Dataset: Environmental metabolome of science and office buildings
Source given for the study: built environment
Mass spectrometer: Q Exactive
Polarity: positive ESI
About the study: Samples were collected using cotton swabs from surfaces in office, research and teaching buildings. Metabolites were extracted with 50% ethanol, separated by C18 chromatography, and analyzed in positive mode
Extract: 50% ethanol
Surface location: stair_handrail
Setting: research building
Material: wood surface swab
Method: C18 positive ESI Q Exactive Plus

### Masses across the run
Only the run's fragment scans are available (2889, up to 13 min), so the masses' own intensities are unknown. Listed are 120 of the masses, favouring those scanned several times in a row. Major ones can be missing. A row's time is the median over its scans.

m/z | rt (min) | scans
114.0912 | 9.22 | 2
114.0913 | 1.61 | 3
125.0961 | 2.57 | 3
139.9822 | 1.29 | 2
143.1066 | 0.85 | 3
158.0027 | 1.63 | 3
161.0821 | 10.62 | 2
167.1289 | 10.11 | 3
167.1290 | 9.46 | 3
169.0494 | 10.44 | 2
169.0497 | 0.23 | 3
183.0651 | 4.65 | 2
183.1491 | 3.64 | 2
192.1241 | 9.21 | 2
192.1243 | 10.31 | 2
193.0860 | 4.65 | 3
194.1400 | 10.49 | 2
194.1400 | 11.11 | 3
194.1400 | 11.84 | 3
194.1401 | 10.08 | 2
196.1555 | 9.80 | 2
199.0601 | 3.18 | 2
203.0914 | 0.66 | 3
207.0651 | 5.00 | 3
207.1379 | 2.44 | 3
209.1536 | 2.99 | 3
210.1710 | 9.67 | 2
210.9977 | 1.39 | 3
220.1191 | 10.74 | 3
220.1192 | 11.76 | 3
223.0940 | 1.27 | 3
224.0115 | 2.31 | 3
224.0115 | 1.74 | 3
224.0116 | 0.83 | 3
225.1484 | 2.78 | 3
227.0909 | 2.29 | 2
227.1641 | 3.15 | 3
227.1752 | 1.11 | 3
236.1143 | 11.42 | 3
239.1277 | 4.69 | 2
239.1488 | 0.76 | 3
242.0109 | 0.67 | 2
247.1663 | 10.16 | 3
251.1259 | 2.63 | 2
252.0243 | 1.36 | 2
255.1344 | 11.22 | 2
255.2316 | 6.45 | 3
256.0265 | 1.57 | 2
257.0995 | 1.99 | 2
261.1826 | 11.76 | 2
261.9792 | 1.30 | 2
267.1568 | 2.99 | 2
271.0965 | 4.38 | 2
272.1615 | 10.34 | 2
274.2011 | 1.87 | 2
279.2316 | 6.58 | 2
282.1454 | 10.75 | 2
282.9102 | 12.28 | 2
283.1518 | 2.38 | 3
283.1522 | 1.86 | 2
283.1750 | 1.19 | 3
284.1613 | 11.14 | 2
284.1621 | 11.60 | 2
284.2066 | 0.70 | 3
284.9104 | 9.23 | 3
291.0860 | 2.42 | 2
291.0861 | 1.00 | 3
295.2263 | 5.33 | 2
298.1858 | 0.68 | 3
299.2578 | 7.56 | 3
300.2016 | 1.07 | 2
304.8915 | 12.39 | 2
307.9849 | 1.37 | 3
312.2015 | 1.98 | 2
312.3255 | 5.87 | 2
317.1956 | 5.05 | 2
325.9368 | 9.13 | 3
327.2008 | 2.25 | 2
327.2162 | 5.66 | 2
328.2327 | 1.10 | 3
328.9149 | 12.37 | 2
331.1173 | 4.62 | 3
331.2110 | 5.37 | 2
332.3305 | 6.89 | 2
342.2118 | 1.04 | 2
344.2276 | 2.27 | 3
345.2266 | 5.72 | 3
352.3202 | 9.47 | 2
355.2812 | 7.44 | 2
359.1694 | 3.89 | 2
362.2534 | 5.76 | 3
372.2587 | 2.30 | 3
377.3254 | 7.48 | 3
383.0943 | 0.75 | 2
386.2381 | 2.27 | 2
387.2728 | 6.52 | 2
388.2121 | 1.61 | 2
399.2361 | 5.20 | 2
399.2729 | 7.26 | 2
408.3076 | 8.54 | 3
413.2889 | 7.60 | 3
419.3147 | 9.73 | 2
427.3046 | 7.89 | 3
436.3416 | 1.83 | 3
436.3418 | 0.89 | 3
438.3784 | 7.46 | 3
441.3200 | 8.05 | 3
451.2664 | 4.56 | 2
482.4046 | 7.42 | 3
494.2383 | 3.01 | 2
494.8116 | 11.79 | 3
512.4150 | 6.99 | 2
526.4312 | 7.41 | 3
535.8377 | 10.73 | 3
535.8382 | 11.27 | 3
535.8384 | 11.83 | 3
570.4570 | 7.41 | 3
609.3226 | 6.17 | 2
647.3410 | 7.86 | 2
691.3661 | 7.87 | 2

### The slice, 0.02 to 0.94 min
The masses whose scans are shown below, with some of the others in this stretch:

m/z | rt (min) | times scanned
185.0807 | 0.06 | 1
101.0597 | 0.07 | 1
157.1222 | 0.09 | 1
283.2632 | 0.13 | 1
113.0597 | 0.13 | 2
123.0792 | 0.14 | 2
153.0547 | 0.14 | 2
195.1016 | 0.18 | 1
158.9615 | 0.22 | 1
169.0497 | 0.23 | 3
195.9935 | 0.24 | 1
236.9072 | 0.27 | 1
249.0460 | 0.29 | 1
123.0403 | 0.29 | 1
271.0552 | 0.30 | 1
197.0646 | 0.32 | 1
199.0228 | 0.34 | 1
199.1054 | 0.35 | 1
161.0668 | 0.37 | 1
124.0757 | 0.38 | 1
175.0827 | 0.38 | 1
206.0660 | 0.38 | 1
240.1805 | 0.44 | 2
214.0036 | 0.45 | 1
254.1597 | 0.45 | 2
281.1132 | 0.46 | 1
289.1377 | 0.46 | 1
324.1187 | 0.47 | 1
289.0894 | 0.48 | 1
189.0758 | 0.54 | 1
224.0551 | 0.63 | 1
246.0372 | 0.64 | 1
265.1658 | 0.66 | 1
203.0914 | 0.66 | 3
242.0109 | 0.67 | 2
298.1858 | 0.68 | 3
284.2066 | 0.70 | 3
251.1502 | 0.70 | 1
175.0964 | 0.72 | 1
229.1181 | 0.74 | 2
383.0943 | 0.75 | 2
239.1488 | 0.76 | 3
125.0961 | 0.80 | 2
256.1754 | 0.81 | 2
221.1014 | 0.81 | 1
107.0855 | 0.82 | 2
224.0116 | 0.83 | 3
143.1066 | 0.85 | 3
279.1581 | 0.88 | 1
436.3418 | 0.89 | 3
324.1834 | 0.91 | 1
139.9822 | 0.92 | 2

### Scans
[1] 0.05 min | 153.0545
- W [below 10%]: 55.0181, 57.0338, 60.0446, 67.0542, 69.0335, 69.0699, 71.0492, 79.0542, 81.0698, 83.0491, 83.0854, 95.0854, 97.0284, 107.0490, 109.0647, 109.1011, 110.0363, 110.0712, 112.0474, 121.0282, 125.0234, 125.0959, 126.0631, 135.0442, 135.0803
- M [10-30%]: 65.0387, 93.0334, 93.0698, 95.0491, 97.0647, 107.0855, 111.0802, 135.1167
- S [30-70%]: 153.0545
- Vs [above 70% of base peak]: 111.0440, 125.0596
The ion is C8H9O3+. (p = 1.00).
Peak formulas, by exact mass: m/z 153.0545 precursor | m/z 125.0596 C7H9O2+ (CO lost) | m/z 125.0234 C6H5O3+ (C2H4 lost) | m/z 111.0440 C6H7O2+ (C2H2O lost) | m/z 109.0647 C7H9O+ (CO2 lost) | m/z 107.0490 C7H7O+ (CH2O2 lost) | m/z 97.0647 C6H9O+ (C2O2 lost) | m/z 97.0284 C5H5O2+ (C3H4O lost) | m/z 95.0491 C6H7O+ (C2H2O2 lost) | m/z 93.0334 C6H5O+ (C2H4O2 lost) | m/z 83.0491 C5H7O+ (C3H2O2 lost) | m/z 81.0698 C6H9+ (C2O3 lost) | m/z 79.0542 C6H7+ (C2H2O3 lost) | m/z 69.0699 C5H9+ (C3O3 lost) | m/z 69.0335 C4H5O+ (C4H4O2 lost) | m/z 65.0387 C5H5+ (C3H4O3 lost)

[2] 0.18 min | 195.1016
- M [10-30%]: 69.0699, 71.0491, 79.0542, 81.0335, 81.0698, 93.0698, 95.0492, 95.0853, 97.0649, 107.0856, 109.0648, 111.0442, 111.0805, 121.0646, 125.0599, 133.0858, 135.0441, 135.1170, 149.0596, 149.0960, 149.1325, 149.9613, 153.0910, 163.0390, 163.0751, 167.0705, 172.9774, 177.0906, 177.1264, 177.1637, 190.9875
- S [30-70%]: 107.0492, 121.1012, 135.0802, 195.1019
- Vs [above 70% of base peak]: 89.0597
The ion is C11H15O3+. (p = 1.00).
Peak formulas, by exact mass: m/z 195.1019 precursor | m/z 177.0906 C11H13O2+ (H2O lost) | m/z 167.0705 C9H11O3+ (C2H4 lost) | m/z 163.0751 C10H11O2+ (CH4O lost) | m/z 153.0910 C9H13O2+ (C2H2O lost) | m/z 149.0960 C10H13O+ (CH2O2 lost) | m/z 149.0596 C9H9O2+ (C2H6O lost) | m/z 135.0802 C9H11O+ (C2H4O2 lost) | m/z 135.0441 C8H7O2+ (C3H8O lost) | m/z 125.0599 C7H9O2+ (C4H6O lost) | m/z 121.1012 C9H13+ (C2H2O3 lost) | m/z 121.0646 C8H9O+ (C3H6O2 lost) | m/z 111.0805 C7H11O+ (C4H4O2 lost) | m/z 111.0442 C6H7O2+ (C5H8O lost) | m/z 109.0648 C7H9O+ (C4H6O2 lost) | m/z 107.0856 C8H11+ (C3H4O3 lost) | m/z 107.0492 C7H7O+ (C4H8O2 lost) | m/z 97.0649 C6H9O+ (C5H6O2 lost) | m/z 95.0853 C7H11+ (C4H4O3 lost) | m/z 95.0492 C6H7O+ (C5H8O2 lost) | m/z 93.0698 C7H9+ (C4H6O3 lost) | m/z 81.0698 C6H9+ (C5H6O3 lost) | m/z 81.0335 C5H5O+ (C6H10O2 lost) | m/z 79.0542 C6H7+ (C5H8O3 lost) | m/z 71.0491 C4H7O+ (C7H8O2 lost) | m/z 69.0699 C5H9+ (C6H6O3 lost)

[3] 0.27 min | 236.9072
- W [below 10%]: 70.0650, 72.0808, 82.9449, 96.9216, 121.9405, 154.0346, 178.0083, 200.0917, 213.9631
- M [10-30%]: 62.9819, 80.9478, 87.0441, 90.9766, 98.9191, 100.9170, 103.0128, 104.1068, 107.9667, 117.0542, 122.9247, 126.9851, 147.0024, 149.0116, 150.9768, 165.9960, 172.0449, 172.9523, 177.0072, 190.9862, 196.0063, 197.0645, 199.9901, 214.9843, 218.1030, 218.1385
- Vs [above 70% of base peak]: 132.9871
No annotation.

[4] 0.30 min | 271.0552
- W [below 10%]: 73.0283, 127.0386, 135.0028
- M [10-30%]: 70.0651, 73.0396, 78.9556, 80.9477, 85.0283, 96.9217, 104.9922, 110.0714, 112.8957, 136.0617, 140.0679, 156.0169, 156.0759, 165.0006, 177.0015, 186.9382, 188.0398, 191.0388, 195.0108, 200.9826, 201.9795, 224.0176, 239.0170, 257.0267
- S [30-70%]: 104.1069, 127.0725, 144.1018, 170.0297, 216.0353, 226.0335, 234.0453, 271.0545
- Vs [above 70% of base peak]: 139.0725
Precursor loses CH3NO to 226.0335. Fragments with one fitting formula: 136.0617 C5H6N5+, 127.0386 C6H7O3+, 85.0283 C4H5O2+, 73.0396 C2H5N2O+, 73.0283 C3H5O2+, 70.0651 C4H8N+. Commonly read as 136.0617 (protonated adenine), 70.0651 (proline immonium), though other structures fit.

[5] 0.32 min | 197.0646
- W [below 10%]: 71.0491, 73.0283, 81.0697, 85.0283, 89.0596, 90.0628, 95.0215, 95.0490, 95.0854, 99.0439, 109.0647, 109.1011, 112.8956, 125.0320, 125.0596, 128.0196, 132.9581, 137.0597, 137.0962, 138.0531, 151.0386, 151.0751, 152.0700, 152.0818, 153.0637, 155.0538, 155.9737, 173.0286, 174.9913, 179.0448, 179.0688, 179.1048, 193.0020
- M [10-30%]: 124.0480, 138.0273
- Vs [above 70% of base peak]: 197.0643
Precursor loses C2H2O to 155.0538. Fragments with one fitting formula: 137.0962 C9H13O+, 137.0597 C8H9O2+, 125.0596 C7H9O2+, 109.1011 C8H13+, 109.0647 C7H9O+, 99.0439 C5H7O2+, 95.0854 C7H11+, 95.0490 C6H7O+, 89.0596 C4H9O2+, 85.0283 C4H5O2+, 81.0697 C6H9+, 73.0283 C3H5O2+, 71.0491 C4H7O+. Commonly read as 89.0596 (polyethylene glycol unit), though other structures fit.

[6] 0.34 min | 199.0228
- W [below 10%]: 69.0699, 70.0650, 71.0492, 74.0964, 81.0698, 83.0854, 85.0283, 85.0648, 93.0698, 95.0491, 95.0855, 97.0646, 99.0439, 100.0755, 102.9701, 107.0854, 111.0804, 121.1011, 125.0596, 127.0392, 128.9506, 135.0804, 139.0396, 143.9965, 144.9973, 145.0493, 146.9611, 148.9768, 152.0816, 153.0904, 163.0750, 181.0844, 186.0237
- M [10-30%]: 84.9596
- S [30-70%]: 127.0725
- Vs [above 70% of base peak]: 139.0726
Fragments with one fitting formula: 95.0491 C6H7O+, 85.0283 C4H5O2+.

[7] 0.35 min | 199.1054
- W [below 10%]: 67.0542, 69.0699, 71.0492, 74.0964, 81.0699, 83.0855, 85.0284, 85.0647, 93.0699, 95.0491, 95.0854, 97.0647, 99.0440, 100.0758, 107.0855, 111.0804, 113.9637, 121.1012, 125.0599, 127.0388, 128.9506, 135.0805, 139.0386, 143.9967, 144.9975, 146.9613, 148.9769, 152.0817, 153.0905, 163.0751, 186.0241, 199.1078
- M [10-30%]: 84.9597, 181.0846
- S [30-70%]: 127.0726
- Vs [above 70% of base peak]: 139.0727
Fragments with one fitting formula: 74.0964 C4H12N+, 71.0492 C4H7O+.

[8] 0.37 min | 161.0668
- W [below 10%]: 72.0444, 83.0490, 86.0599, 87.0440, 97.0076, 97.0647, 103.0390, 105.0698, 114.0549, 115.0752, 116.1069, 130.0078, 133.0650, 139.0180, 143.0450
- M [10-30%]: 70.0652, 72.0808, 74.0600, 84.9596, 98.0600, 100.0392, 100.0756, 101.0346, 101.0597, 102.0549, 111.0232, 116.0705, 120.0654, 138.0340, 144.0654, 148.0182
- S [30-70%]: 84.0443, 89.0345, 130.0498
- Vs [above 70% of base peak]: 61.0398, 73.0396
Ion formula probably C4H9N4O3+.

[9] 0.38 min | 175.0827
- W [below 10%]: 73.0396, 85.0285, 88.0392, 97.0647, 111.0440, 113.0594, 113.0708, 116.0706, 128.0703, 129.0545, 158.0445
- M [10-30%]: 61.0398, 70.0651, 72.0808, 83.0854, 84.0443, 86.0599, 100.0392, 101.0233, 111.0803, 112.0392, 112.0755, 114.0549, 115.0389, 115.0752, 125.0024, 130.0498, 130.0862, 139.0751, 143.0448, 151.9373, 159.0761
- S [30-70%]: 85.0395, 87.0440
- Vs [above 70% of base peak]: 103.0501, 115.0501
Candidate ion formulas, none certain: C5H11N4O3+ 0.52. If right, neutral C5H10N4O3, [M+H]+. Under C5H11N4O3+: fragments: 115.0501 C4H7N2O2+, 103.0501 C3H7N2O2+, 100.0392 C4H6NO2+, 88.0392 C3H6NO2+, 86.0599 C4H8NO+, 85.0395 C3H5N2O+, 84.0443 C4H6NO+, 73.0396 C2H5N2O+, 72.0808 C4H10N+, 70.0651 C4H8N+.

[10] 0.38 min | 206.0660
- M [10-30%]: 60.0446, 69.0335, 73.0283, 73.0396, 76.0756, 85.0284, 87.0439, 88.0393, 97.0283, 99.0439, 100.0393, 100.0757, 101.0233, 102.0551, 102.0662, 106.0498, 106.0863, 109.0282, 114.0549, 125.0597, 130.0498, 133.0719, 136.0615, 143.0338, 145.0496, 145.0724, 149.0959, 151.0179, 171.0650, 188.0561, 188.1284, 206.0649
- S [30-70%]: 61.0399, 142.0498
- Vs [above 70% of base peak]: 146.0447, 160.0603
Likely formula C7H11NO6 ([M+H]+, ion C7H12NO6+). (p = 0.97).
Peak formulas, by exact mass: m/z 206.0649 precursor | m/z 188.0561 C7H10NO5+ (H2O lost) | m/z 160.0603 C6H10NO4+ (CH2O2 lost) | m/z 146.0447 C5H8NO4+ (C2H4O2 lost) | m/z 145.0496 C6H9O4+ (CH3NO2 lost) | m/z 143.0338 C6H7O4+ (CH5NO2 lost) | m/z 142.0498 C6H8NO3+ (CH2O2 + H2O lost) | m/z 130.0498 C5H8NO3+ (C2H4O3 lost) | m/z 114.0549 C5H8NO2+ (C2H4O4 lost) | m/z 109.0282 C6H5O2+ | m/z 106.0863 C4H12NO2+ (C3O4 lost) | m/z 106.0498 C3H8NO3+ (C4H4O3 lost) | m/z 102.0551 C4H8NO2+ (C3H4O4 lost) | m/z 101.0233 C4H5O3+ (C3H7NO3 lost) | m/z 100.0757 C5H10NO+ (C2H2O5 lost) | m/z 100.0393 C4H6NO2+ (C3H6O4 lost) | m/z 99.0439 C5H7O2+ (C2H5NO4 lost) | m/z 97.0283 C5H5O2+ (C2H7NO4 lost) | m/z 88.0393 C3H6NO2+ (C4H6O4 lost) | m/z 87.0439 C4H7O2+ (C3H5NO4 lost) | m/z 85.0284 C4H5O2+ (C3H7NO4 lost) | m/z 76.0756 C3H10NO+ (C4H2O5 lost) | m/z 73.0283 C3H5O2+ (C4H7NO4 lost) | m/z 69.0335 C4H5O+ (C3H7NO5 lost) | m/z 60.0446 C2H6NO+ (C5H6O5 lost)

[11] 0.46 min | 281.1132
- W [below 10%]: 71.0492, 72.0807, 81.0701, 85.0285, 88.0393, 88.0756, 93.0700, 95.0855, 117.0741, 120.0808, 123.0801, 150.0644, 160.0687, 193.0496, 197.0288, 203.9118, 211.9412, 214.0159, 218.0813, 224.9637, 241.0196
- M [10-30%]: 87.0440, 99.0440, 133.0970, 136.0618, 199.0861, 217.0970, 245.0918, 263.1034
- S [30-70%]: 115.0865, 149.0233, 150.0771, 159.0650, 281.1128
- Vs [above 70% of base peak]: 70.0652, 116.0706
Likely formula C13H16N2O5 ([M+H]+, ion C13H17N2O5+). (p = 0.97). Class: Benzene and substituted derivatives.
Peak formulas, by exact mass: m/z 281.1128 precursor | m/z 263.1034 C13H15N2O4+ (H2O lost) | m/z 245.0918 C13H13N2O3+ (2 H2O lost) | m/z 218.0813 C12H12NO3+ (CH5NO2 lost) | m/z 217.0970 C12H13N2O2+ (CH2O2 + H2O lost) | m/z 199.0861 C12H11N2O+ | m/z 159.0650 C7H11O4+ (C6H6N2O lost) | m/z 149.0233 C8H5O3+ (C5H12N2O2 lost) | m/z 133.0970 C5H13N2O2+ (C8H4O3 lost) | m/z 116.0706 C5H10NO2+ (C8H7NO3 lost) | m/z 115.0865 C5H11N2O+ (C8H6O4 lost) | m/z 99.0440 C5H7O2+ (C8H10N2O3 lost) | m/z 88.0756 C4H10NO+ (C9H7NO4 lost) | m/z 87.0440 C4H7O2+ (C9H10N2O3 lost) | m/z 72.0807 C4H10N+ | m/z 71.0492 C4H7O+ | m/z 70.0652 C4H8N+
Structure candidates for C13H16N2O5 [M+H]+, most likely first: NCCCC(NC(=O)c1ccccc1C(=O)O)C(=O)O (0.21) | not listed (0.79)

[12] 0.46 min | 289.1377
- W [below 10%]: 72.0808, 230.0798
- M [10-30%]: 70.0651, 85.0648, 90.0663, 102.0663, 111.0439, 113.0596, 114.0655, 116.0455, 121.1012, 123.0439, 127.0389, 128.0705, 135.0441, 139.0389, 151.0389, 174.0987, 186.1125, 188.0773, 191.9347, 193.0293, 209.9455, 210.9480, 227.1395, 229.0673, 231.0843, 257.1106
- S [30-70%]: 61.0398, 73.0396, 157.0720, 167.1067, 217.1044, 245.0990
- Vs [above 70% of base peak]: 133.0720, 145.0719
The ion at 145.0719 would be the monomer if this is a proton-bound dimer. Precursor loses CH4O to 257.1106. Fragments with one fitting formula: 139.0389 C7H7O3+, 128.0705 C6H10NO2+, 127.0389 C6H7O3+, 123.0439 C7H7O2+, 121.1012 C9H13+, 113.0596 C6H9O2+, 111.0439 C6H7O2+, 102.0663 C3H8N3O+, 85.0648 C5H9O+, 73.0396 C2H5N2O+, 72.0808 C4H10N+, 70.0651 C4H8N+.

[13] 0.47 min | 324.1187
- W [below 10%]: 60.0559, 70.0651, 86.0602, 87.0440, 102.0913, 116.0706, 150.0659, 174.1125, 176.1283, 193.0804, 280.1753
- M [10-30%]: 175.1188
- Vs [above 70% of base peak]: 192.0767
Precursor loses C5H8O4 to 192.0767. Candidate ion formulas, none certain: C14H18N3O6+ 0.79. If right, neutral C14H17N3O6, [M+H]+. Under C14H18N3O6+: assigned product ions: 192.0767 C9H10N3O2+, 102.0913 C5H12NO+.

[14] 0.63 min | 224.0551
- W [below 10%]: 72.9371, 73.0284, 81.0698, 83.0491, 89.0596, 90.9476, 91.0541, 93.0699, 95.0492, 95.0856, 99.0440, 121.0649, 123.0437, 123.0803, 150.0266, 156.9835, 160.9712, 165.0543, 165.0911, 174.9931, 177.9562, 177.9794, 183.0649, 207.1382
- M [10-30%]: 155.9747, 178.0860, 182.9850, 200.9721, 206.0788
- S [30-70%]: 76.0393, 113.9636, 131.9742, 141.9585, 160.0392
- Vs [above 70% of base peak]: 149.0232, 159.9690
The ion is C10H10NO5+. This scan alone may not settle the call. Much of the strong signal is not assigned to this ion.

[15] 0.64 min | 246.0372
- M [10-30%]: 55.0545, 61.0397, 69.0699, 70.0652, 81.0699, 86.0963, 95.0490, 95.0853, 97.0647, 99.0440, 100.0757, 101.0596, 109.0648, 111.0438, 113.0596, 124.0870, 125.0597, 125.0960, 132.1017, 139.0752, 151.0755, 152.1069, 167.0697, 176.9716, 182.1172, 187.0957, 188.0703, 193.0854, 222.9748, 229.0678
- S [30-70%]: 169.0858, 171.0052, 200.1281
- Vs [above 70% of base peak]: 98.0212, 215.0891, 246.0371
The ion is C10H9NNaO5+. This ion alone may not settle the call.

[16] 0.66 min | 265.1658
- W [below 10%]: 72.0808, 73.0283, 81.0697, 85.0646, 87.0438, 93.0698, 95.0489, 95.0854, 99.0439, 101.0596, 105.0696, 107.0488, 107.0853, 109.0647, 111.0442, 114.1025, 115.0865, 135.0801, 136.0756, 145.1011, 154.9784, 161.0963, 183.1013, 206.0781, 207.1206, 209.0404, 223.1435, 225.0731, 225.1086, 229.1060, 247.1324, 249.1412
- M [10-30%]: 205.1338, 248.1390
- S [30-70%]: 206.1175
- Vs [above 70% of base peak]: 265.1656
The ion is C13H21N4O2+. (p = 0.96). Class: Benzene and substituted derivatives.
Peak formulas, by exact mass: m/z 265.1656 precursor | m/z 248.1390 C13H18N3O2+ (NH3 lost) | m/z 223.1435 C12H19N2O2+ (CH2N2 lost) | m/z 206.1175 C12H16NO2+ (CH5N3 lost) | m/z 205.1338 C12H17N2O+ (CH4N2O lost) | m/z 136.0756 C8H10NO+ (C5H11N3O lost) | m/z 135.0801 C9H11O+ (C4H10N4O lost) | m/z 115.0865 C5H11N2O+ (C8H10N2O lost) | m/z 114.1025 C5H12N3+ (C8H9NO2 lost) | m/z 111.0442 C6H7O2+ (C7H14N4 lost) | m/z 109.0647 C7H9O+ (C6H12N4O lost) | m/z 107.0488 C7H7O+ (C6H14N4O lost) | m/z 101.0596 C5H9O2+ (C8H12N4 lost) | m/z 99.0439 C5H7O2+ (C8H14N4 lost) | m/z 95.0854 C7H11+ (C6H10N4O2 lost) | m/z 95.0489 C6H7O+ (C7H14N4O lost) | m/z 93.0698 C7H9+ (C6H12N4O2 lost) | m/z 87.0438 C4H7O2+ (C9H14N4 lost) | m/z 81.0697 C6H9+ (C7H12N4O2 lost) | m/z 73.0283 C3H5O2+ (C10H16N4 lost) | m/z 72.0808 C4H10N+ (C9H11N3O2 lost)

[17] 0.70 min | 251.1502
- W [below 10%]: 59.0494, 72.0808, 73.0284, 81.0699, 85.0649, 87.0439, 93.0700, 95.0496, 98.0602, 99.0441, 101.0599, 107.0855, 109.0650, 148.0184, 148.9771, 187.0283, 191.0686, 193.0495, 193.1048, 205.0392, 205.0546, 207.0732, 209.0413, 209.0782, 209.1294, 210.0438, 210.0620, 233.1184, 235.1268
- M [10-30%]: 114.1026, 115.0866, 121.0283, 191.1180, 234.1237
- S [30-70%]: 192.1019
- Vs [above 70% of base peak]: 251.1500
Likely formula C12H18N4O2 ([M+H]+, ion C12H19N4O2+). (p = 0.94).
Peak formulas, by exact mass: m/z 251.1500 precursor | m/z 234.1237 C12H16N3O2+ (NH3 lost) | m/z 192.1019 C11H14NO2+ (CH5N3 lost) | m/z 191.1180 C11H15N2O+ (CH4N2O lost) | m/z 121.0283 C7H5O2+ (C5H14N4 lost) | m/z 115.0866 C5H11N2O+ (C7H8N2O lost) | m/z 114.1026 C5H12N3+ (C7H7NO2 lost) | m/z 107.0855 C8H11+ (C4H8N4O2 lost) | m/z 87.0439 C4H7O2+ (C8H12N4 lost) | m/z 81.0699 C6H9+ (C6H10N4O2 lost) | m/z 73.0284 C3H5O2+ (C9H14N4 lost) | m/z 72.0808 C4H10N+ (C8H9N3O2 lost) | m/z 59.0494 C3H7O+ (C9H12N4O lost)
Structure candidates for C12H18N4O2 [M+H]+, most likely first: N-[4-(diaminomethylideneamino)butyl]-4-hydroxybenzamide, NC(N)=NCCCCNC(=O)c1ccc(O)cc1 (0.21) | not listed (0.79)

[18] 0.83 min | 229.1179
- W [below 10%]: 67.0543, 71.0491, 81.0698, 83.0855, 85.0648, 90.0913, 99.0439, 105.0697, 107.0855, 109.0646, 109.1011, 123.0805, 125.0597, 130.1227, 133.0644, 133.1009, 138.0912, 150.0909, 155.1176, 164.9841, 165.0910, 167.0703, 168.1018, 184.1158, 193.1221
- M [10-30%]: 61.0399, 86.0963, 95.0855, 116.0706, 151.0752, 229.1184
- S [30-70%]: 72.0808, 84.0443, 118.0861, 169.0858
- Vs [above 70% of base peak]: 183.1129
Level 3: C10H16N2O4 | [M+H]+ | Pyroglutamylvaline or isomer | C1CC(=O)NC1C(=O)NC(C(=O)O)C(C)C.
Peak formulas, by exact mass: m/z 229.1184 precursor | m/z 183.1129 C9H15N2O2+ (CH2O2 lost) | m/z 155.1176 C8H15N2O+ (C2H2O3 lost) | m/z 138.0912 C8H12NO+ (C2H5NO3 lost) | m/z 118.0861 C5H12NO2+ (C5H5NO2 lost) | m/z 116.0706 C5H10NO2+ (C5H7NO2 lost) | m/z 86.0963 C5H12N+ (C5H5NO4 lost) | m/z 84.0443 C4H6NO+ (C6H11NO3 lost) | m/z 72.0808 C4H10N+ (C6H7NO4 lost)

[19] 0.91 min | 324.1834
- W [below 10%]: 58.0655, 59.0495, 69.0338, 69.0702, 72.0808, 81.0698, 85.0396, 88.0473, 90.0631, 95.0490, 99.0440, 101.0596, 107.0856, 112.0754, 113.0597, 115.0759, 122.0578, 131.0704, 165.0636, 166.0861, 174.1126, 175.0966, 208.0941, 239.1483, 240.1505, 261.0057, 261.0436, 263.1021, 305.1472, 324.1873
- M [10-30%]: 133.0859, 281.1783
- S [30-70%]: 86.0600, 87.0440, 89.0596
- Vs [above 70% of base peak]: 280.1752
Fragments with one fitting formula: 133.0859 C6H13O3+, 131.0704 C6H11O3+, 89.0596 C4H9O2+, 87.0440 C4H7O2+, 86.0600 C4H8NO+, 85.0396 C3H5N2O+. Commonly read as 89.0596 (polyethylene glycol unit), though other structures fit.

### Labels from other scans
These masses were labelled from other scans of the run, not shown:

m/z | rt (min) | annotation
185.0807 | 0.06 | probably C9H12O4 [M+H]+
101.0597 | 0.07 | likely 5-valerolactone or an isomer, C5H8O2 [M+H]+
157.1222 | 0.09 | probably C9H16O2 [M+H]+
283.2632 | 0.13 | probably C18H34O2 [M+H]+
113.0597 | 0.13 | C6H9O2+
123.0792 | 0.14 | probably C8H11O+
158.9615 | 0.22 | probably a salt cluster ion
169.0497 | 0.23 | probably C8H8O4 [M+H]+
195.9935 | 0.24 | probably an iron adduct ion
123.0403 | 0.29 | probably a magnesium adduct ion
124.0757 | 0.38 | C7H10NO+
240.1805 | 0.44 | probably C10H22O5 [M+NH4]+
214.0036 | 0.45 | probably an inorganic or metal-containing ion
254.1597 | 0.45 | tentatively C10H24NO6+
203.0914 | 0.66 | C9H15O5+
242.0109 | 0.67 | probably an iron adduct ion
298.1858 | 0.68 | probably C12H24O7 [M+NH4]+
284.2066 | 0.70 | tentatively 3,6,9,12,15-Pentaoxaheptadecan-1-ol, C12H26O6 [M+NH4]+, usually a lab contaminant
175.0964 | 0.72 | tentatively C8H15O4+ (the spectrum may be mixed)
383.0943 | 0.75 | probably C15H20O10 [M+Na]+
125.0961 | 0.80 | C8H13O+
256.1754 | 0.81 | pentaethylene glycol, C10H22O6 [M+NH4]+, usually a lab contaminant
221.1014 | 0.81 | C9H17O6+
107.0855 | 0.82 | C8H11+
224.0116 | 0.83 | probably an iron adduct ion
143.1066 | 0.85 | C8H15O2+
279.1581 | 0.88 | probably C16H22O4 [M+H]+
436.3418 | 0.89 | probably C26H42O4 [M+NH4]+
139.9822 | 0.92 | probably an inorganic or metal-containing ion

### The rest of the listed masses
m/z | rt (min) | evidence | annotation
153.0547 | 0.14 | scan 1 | C8H9O3+
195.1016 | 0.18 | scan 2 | C11H15O3+
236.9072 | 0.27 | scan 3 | no label
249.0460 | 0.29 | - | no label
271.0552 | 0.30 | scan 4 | no label
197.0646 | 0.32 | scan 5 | no label
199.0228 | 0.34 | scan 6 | no label
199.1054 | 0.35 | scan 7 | no label
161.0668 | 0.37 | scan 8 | tentatively C4H9N4O3+
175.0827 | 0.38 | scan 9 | no label
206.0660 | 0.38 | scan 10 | probably C7H11NO6 [M+H]+
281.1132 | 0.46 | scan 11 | probably C13H16N2O5 [M+H]+
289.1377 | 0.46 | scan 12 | no label
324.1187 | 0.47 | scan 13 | no label
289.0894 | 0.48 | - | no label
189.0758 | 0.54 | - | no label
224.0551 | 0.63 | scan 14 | probably C10H10NO5+ (the spectrum may be mixed)
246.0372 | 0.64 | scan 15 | probably C10H9NNaO5+
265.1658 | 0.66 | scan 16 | C13H21N4O2+
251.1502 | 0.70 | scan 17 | probably C12H18N4O2 [M+H]+
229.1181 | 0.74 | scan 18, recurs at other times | tentatively Pyroglutamylvaline or an isomer, C10H16N2O4 [M+H]+ (perhaps background, or a peak's tail)
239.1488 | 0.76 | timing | probably [M+H]+ of the molecule that gives 256.1754 (pentaethylene glycol), usually a lab contaminant
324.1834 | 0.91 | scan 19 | no label

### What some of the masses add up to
- At 0.81 min, 2 masses probably come from one molecule, pentaethylene glycol (C10H22O6), usually a lab contaminant: 256.1754 [M+NH4]+ and 239.1488 [M+H]+.